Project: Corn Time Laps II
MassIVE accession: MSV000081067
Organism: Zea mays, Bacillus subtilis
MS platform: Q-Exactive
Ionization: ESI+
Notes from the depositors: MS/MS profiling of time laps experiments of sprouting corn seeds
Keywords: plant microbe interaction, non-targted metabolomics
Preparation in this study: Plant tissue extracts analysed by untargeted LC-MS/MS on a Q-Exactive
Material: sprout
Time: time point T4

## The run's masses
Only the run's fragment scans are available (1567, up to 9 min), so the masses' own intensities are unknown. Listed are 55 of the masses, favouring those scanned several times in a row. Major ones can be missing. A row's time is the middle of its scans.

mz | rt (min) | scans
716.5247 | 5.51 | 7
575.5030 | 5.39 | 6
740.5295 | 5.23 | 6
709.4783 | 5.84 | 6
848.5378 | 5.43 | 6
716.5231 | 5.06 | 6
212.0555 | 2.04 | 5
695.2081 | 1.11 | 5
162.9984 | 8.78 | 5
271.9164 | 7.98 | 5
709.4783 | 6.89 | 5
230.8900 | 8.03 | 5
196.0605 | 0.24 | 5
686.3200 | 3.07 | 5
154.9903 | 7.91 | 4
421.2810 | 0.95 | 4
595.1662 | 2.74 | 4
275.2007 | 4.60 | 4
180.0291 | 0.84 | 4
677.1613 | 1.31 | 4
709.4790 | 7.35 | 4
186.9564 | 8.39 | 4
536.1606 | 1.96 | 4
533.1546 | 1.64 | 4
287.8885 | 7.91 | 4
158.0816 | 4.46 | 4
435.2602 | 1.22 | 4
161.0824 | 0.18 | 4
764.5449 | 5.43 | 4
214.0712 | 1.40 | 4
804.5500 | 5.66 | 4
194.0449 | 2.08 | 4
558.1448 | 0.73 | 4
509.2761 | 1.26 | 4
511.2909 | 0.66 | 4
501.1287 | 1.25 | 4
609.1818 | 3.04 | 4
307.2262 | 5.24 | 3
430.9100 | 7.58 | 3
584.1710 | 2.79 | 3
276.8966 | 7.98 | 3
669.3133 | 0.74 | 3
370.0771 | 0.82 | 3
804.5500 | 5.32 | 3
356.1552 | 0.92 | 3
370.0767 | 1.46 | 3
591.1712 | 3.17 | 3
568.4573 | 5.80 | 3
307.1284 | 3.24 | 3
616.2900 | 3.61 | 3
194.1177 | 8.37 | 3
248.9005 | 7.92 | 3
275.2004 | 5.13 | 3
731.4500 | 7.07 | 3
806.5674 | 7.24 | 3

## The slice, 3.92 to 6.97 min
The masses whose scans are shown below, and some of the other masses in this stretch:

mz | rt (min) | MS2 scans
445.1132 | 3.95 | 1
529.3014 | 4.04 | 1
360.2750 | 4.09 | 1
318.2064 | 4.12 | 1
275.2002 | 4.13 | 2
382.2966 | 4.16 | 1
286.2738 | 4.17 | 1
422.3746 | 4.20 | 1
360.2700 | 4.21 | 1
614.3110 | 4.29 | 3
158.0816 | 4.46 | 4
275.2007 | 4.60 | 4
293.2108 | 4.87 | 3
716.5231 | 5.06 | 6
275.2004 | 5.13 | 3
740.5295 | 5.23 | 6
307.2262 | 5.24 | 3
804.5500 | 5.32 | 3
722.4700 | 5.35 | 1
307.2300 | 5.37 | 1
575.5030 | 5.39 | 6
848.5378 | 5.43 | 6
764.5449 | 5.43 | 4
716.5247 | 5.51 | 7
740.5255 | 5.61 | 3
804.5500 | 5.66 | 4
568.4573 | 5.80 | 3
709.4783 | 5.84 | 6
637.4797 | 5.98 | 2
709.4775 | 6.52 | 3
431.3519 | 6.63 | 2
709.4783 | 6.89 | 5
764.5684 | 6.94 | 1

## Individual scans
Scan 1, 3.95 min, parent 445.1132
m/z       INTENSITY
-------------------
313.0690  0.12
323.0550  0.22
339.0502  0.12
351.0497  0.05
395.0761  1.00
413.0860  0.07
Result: Best ion formula, uncertain: C22H21O10+. (p = 0.68).
Annotated peaks: 323.0550: C18H11O6+ loss of C4H10O4; 339.0502: C18H11O7+ loss of C4H10O3; 351.0497: C19H11O7+; 395.0761: C21H15O8+; 413.0860: C21H17O9+ loss of CH4O

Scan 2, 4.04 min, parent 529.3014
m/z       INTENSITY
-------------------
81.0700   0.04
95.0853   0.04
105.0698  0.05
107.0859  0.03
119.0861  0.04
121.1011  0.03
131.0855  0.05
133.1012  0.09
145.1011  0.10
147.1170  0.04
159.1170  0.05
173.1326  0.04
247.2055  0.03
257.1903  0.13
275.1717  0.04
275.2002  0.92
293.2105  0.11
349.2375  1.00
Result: Ion C27H45O10+, likely [M+H]+ of C27H44O10; structure open. (p = 0.97). Likely class: Fatty Acyls.
Chance of each structure for C27H44O10 [M+H]+: 0.13 CCC=CCC1C(=O)C=CC1CCCCCCCC(=O)OCC(O)COC1OC(CO)C(O)C(O)C1O; 0.87 something else
Annotated peaks: 81.0700: C6H9+; 95.0853: C7H11+; 105.0698: C8H9+; 131.0855: C10H11+; 133.1012: C10H13+; 145.1011: C11H13+; 159.1170: C12H15+; 173.1326: C13H17+; 257.1903: C18H25O+; 275.2002: C18H27O2+; 293.2105: C18H29O3+; 349.2375: C21H33O4+ loss of C6H12O6

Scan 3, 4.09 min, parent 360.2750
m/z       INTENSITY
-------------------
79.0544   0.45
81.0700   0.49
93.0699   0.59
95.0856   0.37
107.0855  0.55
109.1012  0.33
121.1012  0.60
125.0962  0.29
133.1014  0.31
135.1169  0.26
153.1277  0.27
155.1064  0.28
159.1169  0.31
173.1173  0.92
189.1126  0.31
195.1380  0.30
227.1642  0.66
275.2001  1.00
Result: Ion C19H38NO5+, likely [M+NH4]+ of C19H34O5; structure open. (p = 0.92).
Annotated peaks: 79.0544: C6H7+; 81.0700: C6H9+; 93.0699: C7H9+; 95.0856: C7H11+; 107.0855: C8H11+; 109.1012: C8H13+; 121.1012: C9H13+; 125.0962: C8H13O+; 133.1014: C10H13+; 135.1169: C10H15+; 153.1277: C10H17O+; 155.1064: C9H15O2+; 159.1169: C12H15+; 173.1173: C9H17O3+ loss of C10H21NO2; 189.1126: C9H17O4+ loss of C10H21NO; 195.1380: C12H19O2+; 227.1642: C13H23O3+ loss of C6H15NO2; 275.2001: C18H27O2+

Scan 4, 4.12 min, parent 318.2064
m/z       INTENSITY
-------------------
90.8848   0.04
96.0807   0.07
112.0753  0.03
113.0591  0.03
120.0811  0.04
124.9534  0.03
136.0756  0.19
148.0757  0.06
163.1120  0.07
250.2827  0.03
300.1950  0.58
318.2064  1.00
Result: Ion formula C19H28NO3+; adduct and structure open. (p = 0.99). Likely class: Steroids and steroid derivatives.
Annotated peaks: 96.0807: C6H10N+; 112.0753: C6H10NO+; 113.0591: C6H9O2+; 120.0811: C8H10N+ loss of C11H18O3; 136.0756: C8H10NO+ loss of C11H18O2; 148.0757: C9H10NO+ loss of C10H18O2; 163.1120: C11H15O+ loss of C8H13NO2; 300.1950: C19H26NO2+ loss of H2O; 318.2064: C19H28NO3+ (precursor)

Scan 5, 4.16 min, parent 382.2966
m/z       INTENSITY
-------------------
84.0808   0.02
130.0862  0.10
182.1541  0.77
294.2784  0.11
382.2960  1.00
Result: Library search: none. Formula candidates: C22H40NO4+ 0.40. Small ions: 130.0862 C6H12NO2+.

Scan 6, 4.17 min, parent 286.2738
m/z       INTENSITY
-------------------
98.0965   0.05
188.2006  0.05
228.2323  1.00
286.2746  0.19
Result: Ion C17H36NO2+, likely [M+H]+ of C17H35NO2; structure open. (p = 0.97).
Annotated peaks: 98.0965: C6H12N+ loss of C11H24O2; 188.2006: C11H26NO+ loss of C6H10O; 228.2323: C14H30NO+ loss of C3H6O; 286.2746: C17H36NO2+ (precursor)

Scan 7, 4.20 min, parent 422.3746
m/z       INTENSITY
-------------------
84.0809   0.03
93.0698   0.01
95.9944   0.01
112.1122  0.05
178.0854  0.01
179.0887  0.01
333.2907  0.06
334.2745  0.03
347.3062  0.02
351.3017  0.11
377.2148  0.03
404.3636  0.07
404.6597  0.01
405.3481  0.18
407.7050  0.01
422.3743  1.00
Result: Ion formula C25H48N3O2+; adduct and structure open. (p = 1.00).
Annotated peaks: 84.0809: C5H10N+; 112.1122: C7H14N+; 178.0854: C10H12NO2+; 333.2907: C21H37N2O+ loss of C4H11NO; 334.2745: C21H36NO2+ loss of C4H12N2; 347.3062: C22H39N2O+ loss of C3H9NO; 351.3017: C21H39N2O2+ loss of C4H9N; 404.3636: C25H46N3O+ loss of H2O; 405.3481: C25H45N2O2+ loss of NH3; 422.3743: C25H48N3O2+ (precursor)

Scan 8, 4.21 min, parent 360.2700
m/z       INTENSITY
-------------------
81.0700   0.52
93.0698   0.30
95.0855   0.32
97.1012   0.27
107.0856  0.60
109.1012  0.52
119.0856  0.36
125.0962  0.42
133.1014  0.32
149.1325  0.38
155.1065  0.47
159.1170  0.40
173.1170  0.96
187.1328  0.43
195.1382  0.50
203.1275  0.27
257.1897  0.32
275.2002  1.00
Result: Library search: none. Formula: undetermined. Small ions: 159.1170 C12H15+, 155.1065 C9H15O2+, 149.1325 C11H17+, 133.1014 C10H13+, 125.0962 C8H13O+, 119.0856 C9H11+, 109.1012 C8H13+, 107.0856 C8H11+, 97.1012 C7H13+, 95.0855 C7H11+, 93.0698 C7H9+, 81.0700 C6H9+.

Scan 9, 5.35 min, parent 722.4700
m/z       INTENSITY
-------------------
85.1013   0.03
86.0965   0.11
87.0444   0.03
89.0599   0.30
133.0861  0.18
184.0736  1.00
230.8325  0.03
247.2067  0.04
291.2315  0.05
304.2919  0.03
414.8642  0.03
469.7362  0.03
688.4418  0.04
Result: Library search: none. Formula: undetermined. Small ions: 133.0861 C6H13O3+, 89.0599 C4H9O2+, 86.0965 C5H12N+. Often a marker: 133.0861 (polyethylene glycol unit), 89.0599 (polyethylene glycol unit); isomers are possible.

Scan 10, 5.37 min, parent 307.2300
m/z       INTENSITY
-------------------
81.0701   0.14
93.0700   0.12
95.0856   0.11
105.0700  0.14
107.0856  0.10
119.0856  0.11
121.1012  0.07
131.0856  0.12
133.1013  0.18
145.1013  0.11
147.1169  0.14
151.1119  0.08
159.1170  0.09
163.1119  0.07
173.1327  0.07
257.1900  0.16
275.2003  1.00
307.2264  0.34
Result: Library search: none. Formula: undetermined. Small ions: 107.0856 C8H11+, 105.0700 C8H9+, 95.0856 C7H11+, 93.0700 C7H9+, 81.0701 C6H9+.

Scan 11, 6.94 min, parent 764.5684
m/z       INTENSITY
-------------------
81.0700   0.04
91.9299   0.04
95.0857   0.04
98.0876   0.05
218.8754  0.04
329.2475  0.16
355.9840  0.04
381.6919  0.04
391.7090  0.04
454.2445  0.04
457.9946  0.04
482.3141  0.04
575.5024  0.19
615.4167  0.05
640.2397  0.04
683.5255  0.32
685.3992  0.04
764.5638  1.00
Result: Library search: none. Formula: undetermined. Small ions: 95.0857 C7H11+, 81.0700 C6H9+.

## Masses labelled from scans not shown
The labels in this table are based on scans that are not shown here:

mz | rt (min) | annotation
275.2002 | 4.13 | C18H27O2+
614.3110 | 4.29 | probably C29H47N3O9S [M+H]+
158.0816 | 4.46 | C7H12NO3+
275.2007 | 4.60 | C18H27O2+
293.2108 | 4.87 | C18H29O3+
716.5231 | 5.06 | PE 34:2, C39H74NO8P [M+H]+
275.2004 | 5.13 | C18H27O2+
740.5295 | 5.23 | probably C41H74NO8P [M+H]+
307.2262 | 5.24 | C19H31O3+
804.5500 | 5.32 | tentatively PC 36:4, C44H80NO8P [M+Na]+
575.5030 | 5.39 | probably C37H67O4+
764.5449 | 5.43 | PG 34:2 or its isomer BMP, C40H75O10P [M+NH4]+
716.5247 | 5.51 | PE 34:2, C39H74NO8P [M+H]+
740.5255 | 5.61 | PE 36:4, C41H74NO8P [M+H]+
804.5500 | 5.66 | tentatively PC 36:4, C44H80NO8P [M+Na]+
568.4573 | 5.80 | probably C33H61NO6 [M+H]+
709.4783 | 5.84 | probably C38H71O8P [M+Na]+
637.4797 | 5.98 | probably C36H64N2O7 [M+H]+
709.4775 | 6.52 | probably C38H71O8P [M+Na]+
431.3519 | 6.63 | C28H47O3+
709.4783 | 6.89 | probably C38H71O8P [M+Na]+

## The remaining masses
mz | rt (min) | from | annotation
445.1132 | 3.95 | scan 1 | tentatively C22H21O10+
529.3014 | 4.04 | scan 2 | probably C27H44O10 [M+H]+
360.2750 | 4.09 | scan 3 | probably C19H34O5 [M+NH4]+
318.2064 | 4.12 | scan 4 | C19H28NO3+
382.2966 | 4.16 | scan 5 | unassigned
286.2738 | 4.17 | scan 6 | probably C17H35NO2 [M+H]+
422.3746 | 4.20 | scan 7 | C25H48N3O2+
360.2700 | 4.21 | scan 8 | unassigned
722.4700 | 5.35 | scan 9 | unassigned
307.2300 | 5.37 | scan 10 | unassigned
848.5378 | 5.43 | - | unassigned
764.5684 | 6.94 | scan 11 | unassigned